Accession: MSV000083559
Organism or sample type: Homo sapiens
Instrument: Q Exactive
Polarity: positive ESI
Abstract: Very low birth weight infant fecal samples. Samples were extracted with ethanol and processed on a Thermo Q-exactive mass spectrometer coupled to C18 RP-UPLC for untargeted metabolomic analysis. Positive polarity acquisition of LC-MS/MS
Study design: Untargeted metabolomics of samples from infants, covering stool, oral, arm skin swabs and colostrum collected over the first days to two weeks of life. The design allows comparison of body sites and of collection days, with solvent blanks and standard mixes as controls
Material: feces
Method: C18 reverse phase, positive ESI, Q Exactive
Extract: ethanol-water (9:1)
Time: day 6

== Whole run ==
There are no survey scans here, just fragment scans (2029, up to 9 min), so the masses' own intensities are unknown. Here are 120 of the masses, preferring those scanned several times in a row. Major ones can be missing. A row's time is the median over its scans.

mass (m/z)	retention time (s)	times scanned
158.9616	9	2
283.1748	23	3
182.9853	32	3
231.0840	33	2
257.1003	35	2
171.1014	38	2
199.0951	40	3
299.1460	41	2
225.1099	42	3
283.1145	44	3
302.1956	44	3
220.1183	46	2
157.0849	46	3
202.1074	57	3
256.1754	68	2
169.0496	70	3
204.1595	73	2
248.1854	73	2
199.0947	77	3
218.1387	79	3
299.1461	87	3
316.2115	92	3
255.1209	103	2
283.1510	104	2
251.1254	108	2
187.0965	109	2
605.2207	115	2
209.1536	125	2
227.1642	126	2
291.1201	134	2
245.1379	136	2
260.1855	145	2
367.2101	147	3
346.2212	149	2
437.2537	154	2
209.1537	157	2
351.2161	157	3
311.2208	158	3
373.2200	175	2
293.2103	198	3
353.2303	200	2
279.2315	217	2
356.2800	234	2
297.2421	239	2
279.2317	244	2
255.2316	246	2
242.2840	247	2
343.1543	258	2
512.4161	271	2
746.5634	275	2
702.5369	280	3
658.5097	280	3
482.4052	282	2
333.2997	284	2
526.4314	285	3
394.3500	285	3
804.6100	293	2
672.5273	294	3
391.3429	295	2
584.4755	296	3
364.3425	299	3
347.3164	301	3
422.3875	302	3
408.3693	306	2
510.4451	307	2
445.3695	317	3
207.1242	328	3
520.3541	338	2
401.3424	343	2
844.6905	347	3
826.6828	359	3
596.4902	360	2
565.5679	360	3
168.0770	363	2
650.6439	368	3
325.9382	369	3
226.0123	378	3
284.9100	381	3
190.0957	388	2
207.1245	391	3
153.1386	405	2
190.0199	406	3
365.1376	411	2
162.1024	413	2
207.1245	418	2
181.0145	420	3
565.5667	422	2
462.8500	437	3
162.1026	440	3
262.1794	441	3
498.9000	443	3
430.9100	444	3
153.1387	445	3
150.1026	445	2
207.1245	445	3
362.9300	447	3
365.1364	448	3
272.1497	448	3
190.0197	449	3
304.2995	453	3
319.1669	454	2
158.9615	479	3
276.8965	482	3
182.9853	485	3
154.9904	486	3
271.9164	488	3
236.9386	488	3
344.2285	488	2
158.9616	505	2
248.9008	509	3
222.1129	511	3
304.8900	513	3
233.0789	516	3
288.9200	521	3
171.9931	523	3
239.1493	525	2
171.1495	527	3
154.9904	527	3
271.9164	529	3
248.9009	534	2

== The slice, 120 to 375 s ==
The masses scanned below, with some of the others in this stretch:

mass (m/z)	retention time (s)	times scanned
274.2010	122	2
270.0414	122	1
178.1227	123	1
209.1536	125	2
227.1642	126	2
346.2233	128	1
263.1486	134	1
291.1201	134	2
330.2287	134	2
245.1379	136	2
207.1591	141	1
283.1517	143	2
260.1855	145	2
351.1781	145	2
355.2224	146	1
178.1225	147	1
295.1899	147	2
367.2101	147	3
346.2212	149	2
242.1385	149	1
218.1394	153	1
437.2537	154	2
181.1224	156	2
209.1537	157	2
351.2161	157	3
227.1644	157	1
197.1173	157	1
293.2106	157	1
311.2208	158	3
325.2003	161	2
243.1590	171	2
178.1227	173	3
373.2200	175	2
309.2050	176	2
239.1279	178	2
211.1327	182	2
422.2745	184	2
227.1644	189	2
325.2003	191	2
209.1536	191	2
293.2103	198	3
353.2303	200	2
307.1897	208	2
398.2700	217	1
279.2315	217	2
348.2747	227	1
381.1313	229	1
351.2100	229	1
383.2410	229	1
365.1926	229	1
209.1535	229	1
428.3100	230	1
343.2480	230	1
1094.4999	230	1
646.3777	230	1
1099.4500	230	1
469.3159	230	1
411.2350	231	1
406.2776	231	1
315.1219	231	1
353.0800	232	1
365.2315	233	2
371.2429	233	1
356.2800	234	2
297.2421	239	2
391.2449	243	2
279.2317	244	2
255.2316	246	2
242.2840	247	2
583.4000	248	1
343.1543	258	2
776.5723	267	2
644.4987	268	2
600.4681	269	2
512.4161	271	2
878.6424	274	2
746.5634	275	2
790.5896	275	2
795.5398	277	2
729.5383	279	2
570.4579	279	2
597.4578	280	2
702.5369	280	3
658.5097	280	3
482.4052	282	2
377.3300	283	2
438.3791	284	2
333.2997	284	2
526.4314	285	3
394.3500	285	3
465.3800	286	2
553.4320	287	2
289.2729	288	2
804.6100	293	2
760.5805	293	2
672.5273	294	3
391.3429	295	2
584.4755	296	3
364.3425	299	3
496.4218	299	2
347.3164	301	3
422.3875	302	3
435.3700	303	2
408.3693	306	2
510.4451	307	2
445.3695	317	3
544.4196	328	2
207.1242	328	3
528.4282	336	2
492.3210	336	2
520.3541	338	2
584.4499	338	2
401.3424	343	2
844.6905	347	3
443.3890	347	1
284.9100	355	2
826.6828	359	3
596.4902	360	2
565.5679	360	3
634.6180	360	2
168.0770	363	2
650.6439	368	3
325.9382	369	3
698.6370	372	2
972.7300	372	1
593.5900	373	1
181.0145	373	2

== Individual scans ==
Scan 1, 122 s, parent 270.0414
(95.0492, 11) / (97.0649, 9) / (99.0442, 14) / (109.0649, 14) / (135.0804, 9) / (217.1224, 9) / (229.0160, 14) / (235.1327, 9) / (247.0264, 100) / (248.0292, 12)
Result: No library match. No formula scored well.

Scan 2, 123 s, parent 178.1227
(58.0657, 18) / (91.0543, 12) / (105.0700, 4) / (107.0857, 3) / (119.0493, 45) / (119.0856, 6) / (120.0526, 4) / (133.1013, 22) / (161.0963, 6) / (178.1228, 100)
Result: The ion is C11H16NO+.
Annotated peaks: 178.1228 C11H16NO+ (precursor); 161.0963 C11H13O+ (NH3 lost); 133.1013 C10H13+ (CH3NO lost); 119.0856 C9H11+ (C2H5NO lost); 119.0493 C8H7O+ (C3H9N lost); 107.0857 C8H11+ (C3H5NO lost); 105.0700 C8H9+ (C3H7NO lost); 91.0543 C7H7+ (C4H9NO lost); 58.0657 C3H8N+
Chance of each structure for C11H16NO [M]+: (3-formylphenyl)methyl-trimethylazanium, C[N+](C)(C)Cc1cccc(C=O)c1 (0.08); (2-formylphenyl)methyl-trimethylazanium, C[N+](C)(C)Cc1ccccc1C=O (0.05); other (0.87)

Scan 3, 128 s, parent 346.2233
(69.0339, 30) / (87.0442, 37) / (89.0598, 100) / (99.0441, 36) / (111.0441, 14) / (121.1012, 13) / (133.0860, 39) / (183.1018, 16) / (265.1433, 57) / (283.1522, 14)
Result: C17H32NO6+; most likely C17H28O6 as [M+NH4]+. No structure assigned.
Annotated peaks: 265.1433 C15H21O4+; 183.1018 C10H15O3+; 133.0860 C6H13O3+; 121.1012 C9H13+; 111.0441 C6H7O2+; 99.0441 C5H7O2+; 89.0598 C4H9O2+; 87.0442 C4H7O2+; 69.0339 C4H5O+

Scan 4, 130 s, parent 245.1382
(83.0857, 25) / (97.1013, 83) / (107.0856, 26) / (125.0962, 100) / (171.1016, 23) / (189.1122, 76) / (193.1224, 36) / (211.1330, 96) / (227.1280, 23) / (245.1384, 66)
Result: The ion is C12H21O5+.
Annotated peaks: 245.1384 C12H21O5+ (precursor); 227.1280 C12H19O4+ (H2O lost); 189.1122 C9H17O4+ (C3H4O lost); 171.1016 C9H15O3+ (C3H6O2 lost); 125.0962 C8H13O+; 107.0856 C8H11+; 97.1013 C7H13+; 83.0857 C6H11+

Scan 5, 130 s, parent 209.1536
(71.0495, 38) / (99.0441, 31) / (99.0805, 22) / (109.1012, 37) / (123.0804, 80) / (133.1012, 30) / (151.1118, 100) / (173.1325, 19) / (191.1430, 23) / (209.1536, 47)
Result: The ion is C13H21O2+.
Annotated peaks: 209.1536 C13H21O2+ (precursor); 191.1430 C13H19O+ (H2O lost); 173.1325 C13H17+ (2 H2O lost); 151.1118 C10H15O+ (C3H6O lost); 133.1012 C10H13+ (C3H8O2 lost); 123.0804 C8H11O+ (C5H10O lost); 109.1012 C8H13+; 99.0805 C6H11O+; 99.0441 C5H7O2+; 71.0495 C4H7O+

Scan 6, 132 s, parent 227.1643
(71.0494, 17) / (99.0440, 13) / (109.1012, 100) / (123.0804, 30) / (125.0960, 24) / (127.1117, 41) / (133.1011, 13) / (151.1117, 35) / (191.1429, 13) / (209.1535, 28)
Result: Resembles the [M+H]+ spectrum of 6-[(2Z)-pent-2-en-1-yl]oxan-2-one (CCC=CCC1CCCC(=O)O1, m/z 169.1223); the precursor differs by +C3H6O. Ion C13H23O3+, neutral C13H22O3. Treat the relationship as a lead only.
Annotated peaks: 209.1535 C13H21O2+ (H2O lost); 191.1429 C13H19O+ (2 H2O lost); 151.1117 C10H15O+ (C3H8O2 lost); 133.1011 C10H13+; 127.1117 C8H15O+; 125.0960 C8H13O+; 123.0804 C8H11O+; 109.1012 C8H13+; 99.0440 C5H7O2+; 71.0494 C4H7O+

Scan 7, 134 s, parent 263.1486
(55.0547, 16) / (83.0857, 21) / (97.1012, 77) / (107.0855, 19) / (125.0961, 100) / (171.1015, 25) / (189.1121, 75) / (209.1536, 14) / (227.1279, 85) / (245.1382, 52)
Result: C12H22O6, [M+H]+: MG 9:1;O2 or an isomer (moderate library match). The places of the oxygens and of any double bond are not determined.
Annotated peaks: 245.1382 C12H21O5+ (H2O lost); 227.1279 C12H19O4+ (2 H2O lost); 189.1121 C9H17O4+ (C3H6O2 lost); 171.1015 C9H15O3+ (C3H8O3 lost); 125.0961 C8H13O+; 107.0855 C8H11+; 97.1012 C7H13+; 83.0857 C6H11+; 55.0547 C4H7+

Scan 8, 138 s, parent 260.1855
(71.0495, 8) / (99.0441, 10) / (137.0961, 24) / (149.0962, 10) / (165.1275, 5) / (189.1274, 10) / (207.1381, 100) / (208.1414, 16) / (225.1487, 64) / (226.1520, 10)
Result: C13H26NO4+; most likely C13H22O4 as [M+NH4]+. No structure assigned.
Annotated peaks: 225.1487 C13H21O3+ (H2O + NH3 lost); 207.1381 C13H19O2+ (2 H2O + NH3 lost); 189.1274 C13H17O+; 165.1275 C11H17O+; 149.0962 C10H13O+; 137.0961 C9H13O+; 99.0441 C5H7O2+; 71.0495 C4H7O+

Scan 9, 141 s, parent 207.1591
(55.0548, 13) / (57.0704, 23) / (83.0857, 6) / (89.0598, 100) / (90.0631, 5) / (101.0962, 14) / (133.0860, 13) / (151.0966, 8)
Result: The ion is C10H23O4+. Class: Organooxygen compounds.
Annotated peaks: 151.0966 C6H15O4+ (C4H8 lost); 133.0860 C6H13O3+ (C4H10O lost); 101.0962 C6H13O+; 89.0598 C4H9O2+; 83.0857 C6H11+; 57.0704 C4H9+; 55.0548 C4H7+

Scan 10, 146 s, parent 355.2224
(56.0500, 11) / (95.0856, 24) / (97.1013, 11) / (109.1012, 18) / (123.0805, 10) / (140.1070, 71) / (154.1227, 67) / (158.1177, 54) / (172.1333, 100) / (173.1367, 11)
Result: Tentative composition C18H31N2O5+.
Annotated peaks: 172.1333 C9H18NO2+; 158.1177 C8H16NO2+; 154.1227 C9H16NO+; 140.1070 C8H14NO+; 123.0805 C8H11O+; 109.1012 C8H13+; 97.1013 C7H13+; 95.0856 C7H11+; 56.0500 C3H6N+

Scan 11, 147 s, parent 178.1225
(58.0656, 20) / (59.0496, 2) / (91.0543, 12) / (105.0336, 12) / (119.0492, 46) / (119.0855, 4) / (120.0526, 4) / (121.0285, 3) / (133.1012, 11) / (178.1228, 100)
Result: The ion is C11H16NO+.
Annotated peaks: 178.1228 C11H16NO+ (precursor); 133.1012 C10H13+ (CH3NO lost); 119.0855 C9H11+ (C2H5NO lost); 119.0492 C8H7O+ (C3H9N lost); 105.0336 C7H5O+ (C4H11N lost); 91.0543 C7H7+ (C4H9NO lost); 59.0496 C3H7O+; 58.0656 C3H8N+
Chance of each structure for C11H16NO [M]+: (2-formylphenyl)methyl-trimethylazanium, C[N+](C)(C)Cc1ccccc1C=O (0.16); trimethyl(phenacyl)azanium, C[N+](C)(C)CC(=O)c1ccccc1 (0.09); (3-formylphenyl)methyl-trimethylazanium, C[N+](C)(C)Cc1cccc(C=O)c1 (0.06); other (0.69)

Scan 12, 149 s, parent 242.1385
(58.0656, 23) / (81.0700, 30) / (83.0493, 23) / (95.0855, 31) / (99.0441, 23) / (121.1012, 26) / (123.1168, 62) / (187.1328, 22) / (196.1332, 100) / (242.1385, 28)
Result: Tentative composition C12H20NO4+.
Annotated peaks: 242.1385 C12H20NO4+ (precursor); 196.1332 C11H18NO2+ (CH2O2 lost); 187.1328 C10H19O3+ (C2HNO lost); 123.1168 C9H15+; 121.1012 C9H13+; 99.0441 C5H7O2+; 95.0855 C7H11+; 83.0493 C5H7O+; 81.0700 C6H9+; 58.0656 C3H8N+

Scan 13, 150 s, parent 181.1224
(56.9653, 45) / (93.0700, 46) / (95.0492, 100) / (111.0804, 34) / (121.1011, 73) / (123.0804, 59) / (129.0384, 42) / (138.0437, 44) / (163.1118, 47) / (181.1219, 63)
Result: The ion is C11H17O2+.
Annotated peaks: 181.1219 C11H17O2+ (precursor); 163.1118 C11H15O+ (H2O lost); 123.0804 C8H11O+ (C3H6O lost); 121.1011 C9H13+ (C2H4O2 lost); 111.0804 C7H11O+ (C4H6O lost); 95.0492 C6H7O+ (C5H10O lost); 93.0700 C7H9+ (C4H8O2 lost)

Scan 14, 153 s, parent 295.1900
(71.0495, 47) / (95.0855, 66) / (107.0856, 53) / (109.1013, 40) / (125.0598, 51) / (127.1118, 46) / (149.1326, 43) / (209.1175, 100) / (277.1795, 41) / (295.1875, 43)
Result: The ion is C17H27O4+.
Annotated peaks: 295.1875 C17H27O4+ (precursor); 277.1795 C17H25O3+ (H2O lost); 209.1175 C12H17O3+ (C5H10O lost); 149.1326 C11H17+; 127.1118 C8H15O+; 125.0598 C7H9O2+; 109.1013 C8H13+; 107.0856 C8H11+; 95.0855 C7H11+; 71.0495 C4H7O+

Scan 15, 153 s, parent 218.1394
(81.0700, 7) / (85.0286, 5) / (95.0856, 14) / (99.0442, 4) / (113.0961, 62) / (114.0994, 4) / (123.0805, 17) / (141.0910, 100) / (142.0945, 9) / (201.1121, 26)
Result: C10H20NO4+; most likely C10H16O4 as [M+NH4]+. No structure assigned.
Annotated peaks: 201.1121 C10H17O4+ (NH3 lost); 141.0910 C8H13O2+ (C2H7NO2 lost); 123.0805 C8H11O+; 113.0961 C7H13O+; 99.0442 C5H7O2+; 95.0856 C7H11+; 85.0286 C4H5O2+; 81.0700 C6H9+

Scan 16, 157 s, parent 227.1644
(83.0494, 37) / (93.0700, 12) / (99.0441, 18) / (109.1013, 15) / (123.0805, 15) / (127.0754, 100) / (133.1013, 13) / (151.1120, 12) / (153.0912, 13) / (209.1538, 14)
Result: C13H23O3+; most likely C13H22O3 as [M+H]+. No structure assigned.
Annotated peaks: 209.1538 C13H21O2+ (H2O lost); 153.0912 C9H13O2+ (C4H10O lost); 151.1120 C10H15O+ (C3H8O2 lost); 133.1013 C10H13+; 127.0754 C7H11O2+; 123.0805 C8H11O+; 109.1013 C8H13+; 99.0441 C5H7O2+; 93.0700 C7H9+; 83.0494 C5H7O+

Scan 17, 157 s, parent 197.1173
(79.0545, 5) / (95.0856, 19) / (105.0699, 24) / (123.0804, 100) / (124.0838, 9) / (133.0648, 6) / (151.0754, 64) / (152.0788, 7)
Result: The ion is C11H17O3+.
Annotated peaks: 151.0754 C9H11O2+ (C2H6O lost); 133.0648 C9H9O+; 123.0804 C8H11O+ (C3H6O2 lost); 105.0699 C8H9+ (C3H8O3 lost); 95.0856 C7H11+; 79.0545 C6H7+

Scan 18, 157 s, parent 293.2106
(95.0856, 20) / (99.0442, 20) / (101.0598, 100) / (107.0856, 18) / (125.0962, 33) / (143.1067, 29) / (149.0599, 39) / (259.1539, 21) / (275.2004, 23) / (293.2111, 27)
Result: The ion is C18H29O3+.
Annotated peaks: 293.2111 C18H29O3+ (precursor); 275.2004 C18H27O2+ (H2O lost); 149.0599 C9H9O2+; 143.1067 C8H15O2+; 125.0962 C8H13O+; 107.0856 C8H11+; 101.0598 C5H9O2+; 99.0442 C5H7O2+; 95.0856 C7H11+

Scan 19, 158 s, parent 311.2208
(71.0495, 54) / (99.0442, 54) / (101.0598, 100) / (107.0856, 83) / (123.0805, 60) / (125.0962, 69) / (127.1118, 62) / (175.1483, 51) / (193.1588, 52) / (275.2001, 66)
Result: The ion is C18H31O4+.
Annotated peaks: 275.2001 C18H27O2+ (2 H2O lost); 193.1588 C13H21O+; 175.1483 C13H19+; 127.1118 C8H15O+; 125.0962 C8H13O+; 123.0805 C8H11O+; 107.0856 C8H11+; 101.0598 C5H9O2+; 99.0442 C5H7O2+; 71.0495 C4H7O+

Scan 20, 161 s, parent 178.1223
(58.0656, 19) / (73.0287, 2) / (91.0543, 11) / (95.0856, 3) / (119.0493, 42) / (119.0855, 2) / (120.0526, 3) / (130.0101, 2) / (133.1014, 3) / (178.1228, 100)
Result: The ion is C11H16NO+.
Annotated peaks: 178.1228 C11H16NO+ (precursor); 133.1014 C10H13+ (CH3NO lost); 119.0855 C9H11+ (C2H5NO lost); 119.0493 C8H7O+ (C3H9N lost); 95.0856 C7H11+ (C4H5NO lost); 91.0543 C7H7+ (C4H9NO lost); 58.0656 C3H8N+
Chance of each structure for C11H16NO [M]+: (2-formylphenyl)methyl-trimethylazanium, C[N+](C)(C)Cc1ccccc1C=O (0.16); trimethyl(phenacyl)azanium, C[N+](C)(C)CC(=O)c1ccccc1 (0.09); (3-formylphenyl)methyl-trimethylazanium, C[N+](C)(C)Cc1cccc(C=O)c1 (0.06); other (0.69)

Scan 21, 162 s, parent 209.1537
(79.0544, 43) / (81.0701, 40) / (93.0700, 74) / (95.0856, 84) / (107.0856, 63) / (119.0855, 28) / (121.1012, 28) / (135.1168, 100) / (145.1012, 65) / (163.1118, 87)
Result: Comes out with scan 16, and together they fit one molecule, C13H22O3, as [M+H]+ there and [M+H-H2O]+ here. So this ion is probably C13H21O2+.
Annotated peaks: 163.1118 C11H15O+ (C2H6O lost); 145.1012 C11H13+; 135.1168 C10H15+ (C3H6O2 lost); 121.1012 C9H13+ (C4H8O2 lost); 119.0855 C9H11+ (C4H10O2 lost); 107.0856 C8H11+; 95.0856 C7H11+; 93.0700 C7H9+; 81.0701 C6H9+; 79.0544 C6H7+

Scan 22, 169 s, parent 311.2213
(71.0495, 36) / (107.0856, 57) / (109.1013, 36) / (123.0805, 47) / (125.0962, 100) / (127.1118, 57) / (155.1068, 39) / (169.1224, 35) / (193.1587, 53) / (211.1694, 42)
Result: The ion is C18H31O4+.
Annotated peaks: 211.1694 C13H23O2+; 193.1587 C13H21O+; 169.1224 C10H17O2+; 155.1068 C9H15O2+; 127.1118 C8H15O+; 125.0962 C8H13O+; 123.0805 C8H11O+; 109.1013 C8H13+; 107.0856 C8H11+; 71.0495 C4H7O+

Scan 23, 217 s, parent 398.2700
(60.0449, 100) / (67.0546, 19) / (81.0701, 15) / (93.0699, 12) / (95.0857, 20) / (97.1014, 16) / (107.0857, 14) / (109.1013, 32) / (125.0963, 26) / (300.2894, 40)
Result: Tentatively the lipid SPBP 18:0;O3 (C18H40NO6P, [M+H]+).
Annotated peaks: 300.2894 C18H38NO2+ (H3PO4 lost); 125.0963 C8H13O+; 109.1013 C8H13+; 107.0857 C8H11+; 97.1014 C7H13+; 95.0857 C7H11+; 93.0699 C7H9+; 81.0701 C6H9+; 67.0546 C5H7+; 60.0449 C2H6NO+

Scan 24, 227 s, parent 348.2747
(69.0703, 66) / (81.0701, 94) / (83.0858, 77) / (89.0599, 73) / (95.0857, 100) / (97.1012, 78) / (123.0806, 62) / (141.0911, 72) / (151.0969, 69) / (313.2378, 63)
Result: Tentative composition C18H38NO5+.
Annotated peaks: 313.2378 C18H33O4+ (H2O + NH3 lost); 151.0969 C6H15O4+; 141.0911 C8H13O2+; 123.0806 C8H11O+; 97.1012 C7H13+; 95.0857 C7H11+; 83.0858 C6H11+; 81.0701 C6H9+; 69.0703 C5H9+

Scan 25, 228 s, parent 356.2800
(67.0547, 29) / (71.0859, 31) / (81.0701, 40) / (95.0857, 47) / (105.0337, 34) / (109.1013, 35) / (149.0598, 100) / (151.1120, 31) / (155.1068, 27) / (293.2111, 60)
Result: C20H38NO4+; most likely C20H34O4 as [M+NH4]+. No structure assigned.
Annotated peaks: 293.2111 C18H29O3+; 155.1068 C9H15O2+; 151.1120 C10H15O+; 149.0598 C9H9O2+; 109.1013 C8H13+; 105.0337 C7H5O+; 95.0857 C7H11+; 81.0701 C6H9+; 71.0859 C5H11+; 67.0547 C5H7+

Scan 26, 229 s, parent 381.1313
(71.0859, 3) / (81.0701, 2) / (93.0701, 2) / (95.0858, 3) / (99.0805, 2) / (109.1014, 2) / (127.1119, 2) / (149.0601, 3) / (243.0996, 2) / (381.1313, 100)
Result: C20H22NaO6+; most likely C20H22O6 as [M+Na]+. No structure assigned.
Annotated peaks: 381.1313 C20H22NaO6+ (precursor); 243.0996 C13H16NaO3+; 149.0601 C9H9O2+; 127.1119 C8H15O+; 109.1014 C8H13+; 99.0805 C6H11O+; 95.0858 C7H11+; 93.0701 C7H9+; 81.0701 C6H9+; 71.0859 C5H11+

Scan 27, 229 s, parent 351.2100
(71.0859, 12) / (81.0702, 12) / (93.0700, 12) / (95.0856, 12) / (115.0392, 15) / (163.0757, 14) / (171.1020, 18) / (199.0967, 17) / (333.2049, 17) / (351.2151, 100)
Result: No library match. No formula scored well. Low-mass fragments fit 115.0392 C5H7O3+, 95.0856 C7H11+, 93.0700 C7H9+, 81.0702 C6H9+, 71.0859 C5H11+.

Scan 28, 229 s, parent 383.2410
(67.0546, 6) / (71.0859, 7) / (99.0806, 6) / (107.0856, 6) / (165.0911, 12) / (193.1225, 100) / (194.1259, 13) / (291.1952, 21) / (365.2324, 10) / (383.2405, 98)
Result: C21H35O6+; most likely C21H34O6 as [M+H]+. No structure assigned.
Annotated peaks: 383.2405 C21H35O6+ (precursor); 365.2324 C21H33O5+ (H2O lost); 291.1952 C18H27O3+ (C3H8O3 lost); 193.1225 C12H17O2+; 165.0911 C10H13O2+; 107.0856 C8H11+; 99.0806 C6H11O+; 71.0859 C5H11+; 67.0546 C5H7+

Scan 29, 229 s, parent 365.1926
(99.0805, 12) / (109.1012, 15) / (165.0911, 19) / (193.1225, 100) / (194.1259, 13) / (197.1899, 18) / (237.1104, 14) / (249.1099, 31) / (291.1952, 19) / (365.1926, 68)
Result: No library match. No formula scored well. Low-mass fragments fit 109.1012 C8H13+.

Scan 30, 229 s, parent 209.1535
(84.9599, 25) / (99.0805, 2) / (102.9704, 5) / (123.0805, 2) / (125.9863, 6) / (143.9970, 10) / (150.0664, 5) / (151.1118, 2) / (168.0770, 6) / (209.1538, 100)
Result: The ion is C13H21O2+. A better scan would help confirm this.

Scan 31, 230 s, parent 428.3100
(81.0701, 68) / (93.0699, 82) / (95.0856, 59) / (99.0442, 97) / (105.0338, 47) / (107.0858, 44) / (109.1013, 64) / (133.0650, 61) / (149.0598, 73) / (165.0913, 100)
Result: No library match. No formula scored well. Low-mass fragments fit 109.1013 C8H13+, 107.0858 C8H11+, 95.0856 C7H11+, 93.0699 C7H9+, 81.0701 C6H9+.

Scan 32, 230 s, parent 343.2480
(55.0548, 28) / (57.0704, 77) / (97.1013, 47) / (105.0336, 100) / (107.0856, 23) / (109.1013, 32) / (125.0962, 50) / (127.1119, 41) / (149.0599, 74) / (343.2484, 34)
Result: C19H35O5+; most likely C19H34O5 as [M+H]+. No structure assigned. A better scan would help confirm this.
Annotated peaks: 343.2484 C19H35O5+ (precursor); 149.0599 C9H9O2+; 127.1119 C8H15O+; 125.0962 C8H13O+; 109.1013 C8H13+; 107.0856 C8H11+; 105.0336 C7H5O+; 97.1013 C7H13+; 57.0704 C4H9+; 55.0548 C4H7+

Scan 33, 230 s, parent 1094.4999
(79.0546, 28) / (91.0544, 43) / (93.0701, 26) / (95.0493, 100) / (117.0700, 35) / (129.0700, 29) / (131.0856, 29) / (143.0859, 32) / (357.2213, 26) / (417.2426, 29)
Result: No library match. No formula scored well. Low-mass fragments fit 143.0859 C11H11+, 131.0856 C10H11+, 129.0700 C10H9+, 117.0700 C9H9+, 93.0701 C7H9+, 91.0544 C7H7+, 79.0546 C6H7+. Commonly read as 91.0544 (benzyl or tropylium), though other structures fit.

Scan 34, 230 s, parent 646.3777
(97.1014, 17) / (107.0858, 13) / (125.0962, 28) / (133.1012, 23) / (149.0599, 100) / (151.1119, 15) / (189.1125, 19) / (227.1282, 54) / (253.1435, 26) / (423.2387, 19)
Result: C32H56NO12+; most likely C32H52O12 as [M+NH4]+. No structure assigned.
Annotated peaks: 423.2387 C23H35O7+; 253.1435 C14H21O4+; 227.1282 C12H19O4+; 189.1125 C9H17O4+; 151.1119 C10H15O+; 149.0599 C9H9O2+; 133.1012 C10H13+; 125.0962 C8H13O+; 107.0858 C8H11+; 97.1014 C7H13+

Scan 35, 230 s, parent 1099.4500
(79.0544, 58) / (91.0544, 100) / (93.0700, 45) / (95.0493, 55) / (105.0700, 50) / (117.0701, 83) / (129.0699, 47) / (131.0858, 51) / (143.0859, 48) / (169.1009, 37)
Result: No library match. No formula scored well. Low-mass fragments fit 169.1009 C13H13+, 143.0859 C11H11+, 131.0858 C10H11+, 129.0699 C10H9+, 117.0701 C9H9+, 105.0700 C8H9+, 93.0700 C7H9+, 91.0544 C7H7+, 79.0544 C6H7+. Commonly read as 91.0544 (benzyl or tropylium), though other structures fit.

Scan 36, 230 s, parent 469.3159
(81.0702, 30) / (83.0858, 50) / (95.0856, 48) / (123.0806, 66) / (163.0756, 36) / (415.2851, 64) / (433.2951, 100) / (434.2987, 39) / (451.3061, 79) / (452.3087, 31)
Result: Tentative composition C23H49O7S+. A better scan would help confirm this.
Annotated peaks: 451.3061 C23H47O6S+ (H2O lost); 163.0756 C10H11O2+; 123.0806 C8H11O+; 95.0856 C7H11+; 83.0858 C6H11+; 81.0702 C6H9+

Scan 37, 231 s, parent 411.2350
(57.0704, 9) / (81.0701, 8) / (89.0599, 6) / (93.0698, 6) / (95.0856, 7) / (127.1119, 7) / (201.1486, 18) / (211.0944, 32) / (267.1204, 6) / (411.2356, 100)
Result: Tentative composition C20H36NaO7+.
Annotated peaks: 411.2356 C20H36NaO7+ (precursor); 267.1204 C12H20NaO5+; 211.0944 C9H16NaO4+; 201.1486 C11H21O3+; 127.1119 C8H15O+; 95.0856 C7H11+; 93.0698 C7H9+; 89.0599 C4H9O2+; 81.0701 C6H9+; 57.0704 C4H9+

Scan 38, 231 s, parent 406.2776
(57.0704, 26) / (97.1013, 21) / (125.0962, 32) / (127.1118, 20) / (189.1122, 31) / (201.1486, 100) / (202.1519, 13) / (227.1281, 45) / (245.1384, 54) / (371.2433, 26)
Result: Tentative composition C20H40NO7+.
Annotated peaks: 371.2433 C20H35O6+ (H2O + NH3 lost); 245.1384 C12H21O5+; 201.1486 C11H21O3+; 189.1122 C9H17O4+; 127.1118 C8H15O+; 125.0962 C8H13O+; 97.1013 C7H13+; 57.0704 C4H9+

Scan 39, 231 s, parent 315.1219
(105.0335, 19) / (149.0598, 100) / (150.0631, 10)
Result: Likely Diethylene glycol dibenzoate, O=C(OCCOCCOC(=O)c1ccccc1)c1ccccc1 (C18H18O5, [M+H]+).
Annotated peaks: 149.0598 C9H9O2+; 105.0335 C7H5O+ benzoyl
Chance of each structure for C18H18O5 [M+H]+: Diethylene glycol dibenzoate, O=C(OCCOCCOC(=O)c1ccccc1)c1ccccc1 (0.84); other (0.16)

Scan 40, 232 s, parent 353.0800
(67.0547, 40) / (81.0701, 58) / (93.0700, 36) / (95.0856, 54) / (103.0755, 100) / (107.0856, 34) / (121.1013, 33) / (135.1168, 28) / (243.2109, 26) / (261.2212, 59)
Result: Appears at about the same time as scan 39, and together they fit one molecule, C18H18O5, as [M+H]+ there and [M+K]+ here. Going by this scan only: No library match. No formula scored well. Low-mass fragments fit 135.1168 C10H15+, 121.1013 C9H13+, 107.0856 C8H11+, 95.0856 C7H11+, 93.0700 C7H9+, 81.0701 C6H9+, 67.0547 C5H7+.

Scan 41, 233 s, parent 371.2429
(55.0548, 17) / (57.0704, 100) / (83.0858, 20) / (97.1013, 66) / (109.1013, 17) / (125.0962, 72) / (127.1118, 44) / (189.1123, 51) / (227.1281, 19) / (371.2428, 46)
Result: Tentative composition C20H35O6+.
Annotated peaks: 371.2428 C20H35O6+ (precursor); 227.1281 C12H19O4+; 189.1123 C9H17O4+; 127.1118 C8H15O+; 125.0962 C8H13O+; 109.1013 C8H13+; 97.1013 C7H13+; 83.0858 C6H11+; 57.0704 C4H9+; 55.0548 C4H7+

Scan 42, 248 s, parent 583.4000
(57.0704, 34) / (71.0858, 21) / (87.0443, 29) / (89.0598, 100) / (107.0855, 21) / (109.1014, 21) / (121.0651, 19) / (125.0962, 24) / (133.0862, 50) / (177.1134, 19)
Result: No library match. No formula scored well. Low-mass fragments fit 109.1014 C8H13+, 107.0855 C8H11+, 89.0598 C4H9O2+, 87.0443 C4H7O2+, 71.0858 C5H11+, 57.0704 C4H9+. Commonly read as 89.0598 (polyethylene glycol unit), though other structures fit.

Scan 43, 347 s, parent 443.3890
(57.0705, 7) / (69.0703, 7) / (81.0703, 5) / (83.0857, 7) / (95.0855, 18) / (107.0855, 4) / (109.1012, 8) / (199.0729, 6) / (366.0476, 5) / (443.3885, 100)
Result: Tentative composition C30H51O2+.
Annotated peaks: 443.3885 C30H51O2+ (precursor); 109.1012 C8H13+; 107.0855 C8H11+; 95.0855 C7H11+; 83.0857 C6H11+; 81.0703 C6H9+; 69.0703 C5H9+; 57.0705 C4H9+
Chance of each structure for C30H50O2 [M+H]+: CC(C)CCCC(C)C1CCC2(C)C3CCC4C(C)(C)C(=O)C(O)=CC4(C)C3CCC12C (0.16); CC(C)CCCC(C)C1CCC2(C)C3CCC4C(C)(C)C(=O)CCC4(C)C3C3CC12CO3 (0.13); gamma-Ergostenol acetate, CC(=O)OC1CCC2(C)C(CC=C3C2CCC2(C)C3CCC2C(C)CCC(C)C(C)C)C1 (0.08); CC(C)CCCC(C)C1CCC2(C)C3CCC4C(C)(C)CCCC4(C)C3C3CC12C(=O)O3 (0.03); other (0.60)

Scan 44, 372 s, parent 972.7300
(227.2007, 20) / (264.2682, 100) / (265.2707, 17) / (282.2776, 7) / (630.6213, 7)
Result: Likely the lipid Hex2Cer 42:2;O2 (C54H101NO13, [M+H]+).
Annotated peaks: 630.6213 C42H80NO2+; 282.2776 C18H36NO+; 264.2682 C18H34N+; 227.2007 C14H27O2+

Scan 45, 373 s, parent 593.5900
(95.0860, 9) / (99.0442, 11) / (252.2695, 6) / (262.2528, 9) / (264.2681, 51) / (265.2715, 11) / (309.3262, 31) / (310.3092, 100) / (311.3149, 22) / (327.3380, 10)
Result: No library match. No formula scored well. Low-mass fragments fit 95.0860 C7H11+.

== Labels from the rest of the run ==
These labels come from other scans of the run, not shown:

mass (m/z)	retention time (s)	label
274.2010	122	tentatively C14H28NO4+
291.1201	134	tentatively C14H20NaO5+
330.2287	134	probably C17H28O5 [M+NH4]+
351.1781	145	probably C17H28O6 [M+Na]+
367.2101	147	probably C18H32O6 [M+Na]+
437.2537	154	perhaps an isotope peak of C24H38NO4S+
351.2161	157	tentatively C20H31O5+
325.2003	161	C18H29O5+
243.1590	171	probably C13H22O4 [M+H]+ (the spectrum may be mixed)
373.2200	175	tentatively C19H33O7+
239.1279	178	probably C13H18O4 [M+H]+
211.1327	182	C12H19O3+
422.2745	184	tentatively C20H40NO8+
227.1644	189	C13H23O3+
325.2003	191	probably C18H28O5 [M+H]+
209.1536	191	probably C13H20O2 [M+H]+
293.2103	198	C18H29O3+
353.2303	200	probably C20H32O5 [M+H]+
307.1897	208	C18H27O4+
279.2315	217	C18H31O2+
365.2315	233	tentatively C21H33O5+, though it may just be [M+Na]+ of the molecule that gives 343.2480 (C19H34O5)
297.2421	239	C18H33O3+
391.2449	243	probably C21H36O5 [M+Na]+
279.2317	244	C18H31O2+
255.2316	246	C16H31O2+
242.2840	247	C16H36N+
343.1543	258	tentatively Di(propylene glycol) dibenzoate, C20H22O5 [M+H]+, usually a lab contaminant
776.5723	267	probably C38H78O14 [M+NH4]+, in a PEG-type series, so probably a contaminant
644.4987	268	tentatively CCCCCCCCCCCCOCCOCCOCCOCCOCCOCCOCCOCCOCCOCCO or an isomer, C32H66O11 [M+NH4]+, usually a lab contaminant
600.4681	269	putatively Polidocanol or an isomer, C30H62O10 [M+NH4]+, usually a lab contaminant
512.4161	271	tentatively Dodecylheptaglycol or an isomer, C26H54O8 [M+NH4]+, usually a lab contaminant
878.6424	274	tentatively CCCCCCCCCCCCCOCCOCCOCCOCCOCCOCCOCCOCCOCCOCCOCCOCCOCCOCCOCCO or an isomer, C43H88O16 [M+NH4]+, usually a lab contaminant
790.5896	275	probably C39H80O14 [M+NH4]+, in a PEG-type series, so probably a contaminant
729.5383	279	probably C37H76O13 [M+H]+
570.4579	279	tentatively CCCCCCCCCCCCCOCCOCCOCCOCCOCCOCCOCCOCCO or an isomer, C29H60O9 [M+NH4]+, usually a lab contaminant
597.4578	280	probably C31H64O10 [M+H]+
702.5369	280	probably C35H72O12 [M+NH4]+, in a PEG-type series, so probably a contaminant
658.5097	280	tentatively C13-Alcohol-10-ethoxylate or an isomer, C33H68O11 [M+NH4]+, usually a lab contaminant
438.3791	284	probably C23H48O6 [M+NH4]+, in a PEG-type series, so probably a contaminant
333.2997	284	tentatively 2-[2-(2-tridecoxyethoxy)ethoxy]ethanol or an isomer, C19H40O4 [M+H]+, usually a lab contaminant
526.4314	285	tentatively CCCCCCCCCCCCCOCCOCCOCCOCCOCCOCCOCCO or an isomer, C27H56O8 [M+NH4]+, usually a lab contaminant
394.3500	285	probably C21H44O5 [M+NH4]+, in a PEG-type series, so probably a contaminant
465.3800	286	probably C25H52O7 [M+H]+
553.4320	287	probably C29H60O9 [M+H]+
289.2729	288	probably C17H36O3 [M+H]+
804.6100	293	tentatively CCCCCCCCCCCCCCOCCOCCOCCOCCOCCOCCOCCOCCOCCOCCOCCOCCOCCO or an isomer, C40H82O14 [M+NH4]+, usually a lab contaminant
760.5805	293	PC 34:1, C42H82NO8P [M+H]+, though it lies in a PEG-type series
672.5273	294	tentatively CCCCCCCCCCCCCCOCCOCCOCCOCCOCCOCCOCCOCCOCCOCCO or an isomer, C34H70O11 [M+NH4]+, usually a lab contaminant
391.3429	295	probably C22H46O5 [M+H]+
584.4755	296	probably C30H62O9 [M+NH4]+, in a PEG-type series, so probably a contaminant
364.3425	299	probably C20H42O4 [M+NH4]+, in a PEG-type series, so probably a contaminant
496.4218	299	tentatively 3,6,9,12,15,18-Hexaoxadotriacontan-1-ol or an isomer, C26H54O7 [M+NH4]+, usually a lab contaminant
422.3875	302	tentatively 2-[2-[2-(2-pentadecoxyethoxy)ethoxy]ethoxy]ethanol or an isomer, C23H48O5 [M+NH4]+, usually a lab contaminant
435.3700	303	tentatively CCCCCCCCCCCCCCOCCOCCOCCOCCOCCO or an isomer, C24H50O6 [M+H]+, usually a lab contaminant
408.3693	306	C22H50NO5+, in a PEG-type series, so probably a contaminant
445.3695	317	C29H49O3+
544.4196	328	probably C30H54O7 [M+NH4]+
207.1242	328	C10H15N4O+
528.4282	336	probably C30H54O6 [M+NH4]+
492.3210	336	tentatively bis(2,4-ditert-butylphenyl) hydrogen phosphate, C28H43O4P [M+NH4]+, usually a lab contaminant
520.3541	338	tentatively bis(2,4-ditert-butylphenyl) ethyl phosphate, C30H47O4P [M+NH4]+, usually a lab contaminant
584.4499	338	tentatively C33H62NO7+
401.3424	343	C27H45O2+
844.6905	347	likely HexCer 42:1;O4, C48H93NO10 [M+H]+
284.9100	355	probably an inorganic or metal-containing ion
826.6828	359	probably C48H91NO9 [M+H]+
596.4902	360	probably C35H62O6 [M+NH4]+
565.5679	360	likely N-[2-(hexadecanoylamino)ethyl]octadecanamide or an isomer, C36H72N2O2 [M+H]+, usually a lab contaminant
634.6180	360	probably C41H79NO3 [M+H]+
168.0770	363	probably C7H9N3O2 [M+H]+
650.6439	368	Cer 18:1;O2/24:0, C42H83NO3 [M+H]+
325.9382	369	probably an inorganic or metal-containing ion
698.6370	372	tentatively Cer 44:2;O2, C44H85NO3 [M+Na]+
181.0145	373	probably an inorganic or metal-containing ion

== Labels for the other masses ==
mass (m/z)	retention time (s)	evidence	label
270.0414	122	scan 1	no label
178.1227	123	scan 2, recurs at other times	C11H16NO+ (perhaps background, or a peak's tail)
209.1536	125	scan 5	C13H21O2+
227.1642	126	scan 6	probably C13H22O3 [M+H]+
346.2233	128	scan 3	probably C17H28O6 [M+NH4]+
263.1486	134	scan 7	tentatively MG 9:1;O2 or an isomer, C12H22O6 [M+H]+
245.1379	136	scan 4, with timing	probably [M+H-H2O]+ of the molecule that gives 263.1486 (tentatively MG 9:1;O2 or an isomer)
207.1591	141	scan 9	C10H23O4+
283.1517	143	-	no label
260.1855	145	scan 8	probably C13H22O4 [M+NH4]+
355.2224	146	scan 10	tentatively C18H31N2O5+
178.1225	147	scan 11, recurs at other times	C11H16NO+ (perhaps background, or a peak's tail)
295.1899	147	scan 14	C17H27O4+
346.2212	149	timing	probably [M+NH4]+ of the molecule that gives 351.1781 (C17H28O6)
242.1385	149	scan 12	tentatively C12H20NO4+
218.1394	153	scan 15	probably C10H16O4 [M+NH4]+
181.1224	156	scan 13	C11H17O2+
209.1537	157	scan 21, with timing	probably [M+H-H2O]+ of the molecule that gives 227.1644 (C13H22O3)
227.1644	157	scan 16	probably C13H22O3 [M+H]+
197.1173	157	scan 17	C11H17O3+
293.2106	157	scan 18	C18H29O3+
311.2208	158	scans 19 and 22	C18H31O4+
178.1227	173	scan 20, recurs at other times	C11H16NO+ (perhaps background, or a peak's tail)
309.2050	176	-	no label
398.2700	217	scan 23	tentatively SPBP 18:0;O3, C18H40NO6P [M+H]+
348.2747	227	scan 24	tentatively C18H38NO5+
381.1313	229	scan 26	probably C20H22O6 [M+Na]+
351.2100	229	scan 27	no label
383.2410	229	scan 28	probably C21H34O6 [M+H]+
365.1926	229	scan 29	no label
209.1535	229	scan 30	probably C13H21O2+
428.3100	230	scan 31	no label
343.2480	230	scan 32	probably C19H34O5 [M+H]+
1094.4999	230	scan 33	no label
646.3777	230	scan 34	probably C32H52O12 [M+NH4]+
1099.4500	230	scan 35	no label
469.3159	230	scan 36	tentatively C23H49O7S+
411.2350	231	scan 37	tentatively C20H36NaO7+
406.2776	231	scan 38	tentatively C20H40NO7+
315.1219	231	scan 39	likely Diethylene glycol dibenzoate, C18H18O5 [M+H]+, usually a lab contaminant
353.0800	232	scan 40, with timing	probably [M+K]+ of the molecule that gives 315.1219 (likely Diethylene glycol dibenzoate), usually a lab contaminant
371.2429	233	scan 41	tentatively C20H35O6+
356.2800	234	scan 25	probably C20H34O4 [M+NH4]+
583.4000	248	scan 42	no label
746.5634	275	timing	probably [M+NH4]+ of the molecule that gives 729.5383 (C37H76O13)
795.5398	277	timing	probably [M+Na]+ of the molecule that gives 790.5896 (C39H80O14), in a PEG-type series, so probably a contaminant
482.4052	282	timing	probably [M+NH4]+ of the molecule that gives 465.3800 (C25H52O7)
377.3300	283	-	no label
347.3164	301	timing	probably [M+H]+ of the molecule that gives 364.3425 (C20H42O4), in a PEG-type series, so probably a contaminant
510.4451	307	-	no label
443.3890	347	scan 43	tentatively C30H51O2+
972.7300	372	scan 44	likely Hex2Cer 42:2;O2, C54H101NO13 [M+H]+
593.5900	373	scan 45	no label

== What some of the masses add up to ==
- At 134 s, 2 masses probably come from one molecule, tentatively MG 9:1;O2 or an isomer (C12H22O6): 263.1486 [M+H]+ and 245.1379 [M+H-H2O]+.
- At 145 s, 2 masses probably come from one molecule, C17H28O6: 351.1781 [M+Na]+ and 346.2212 [M+NH4]+.
- At 157 s, 2 masses probably come from one molecule, C13H22O3: 227.1644 [M+H]+ and 209.1537 [M+H-H2O]+.
- At 231 s, 2 masses probably come from one molecule, likely Diethylene glycol dibenzoate (C18H18O5), usually a lab contaminant: 315.1219 [M+H]+ and 353.0800 [M+K]+.
- At 275 s, 2 masses probably come from one molecule, C39H80O14, in a PEG-type series, so probably a contaminant: 790.5896 [M+NH4]+ and 795.5398 [M+Na]+.
- At 279 s, 2 masses probably come from one molecule, C37H76O13: 729.5383 [M+H]+ and 746.5634 [M+NH4]+.
- At 286 s, 2 masses probably come from one molecule, C25H52O7: 465.3800 [M+H]+ and 482.4052 [M+NH4]+.
- At 299 s, 2 masses probably come from one molecule, C20H42O4, in a PEG-type series, so probably a contaminant: 364.3425 [M+NH4]+ and 347.3164 [M+H]+.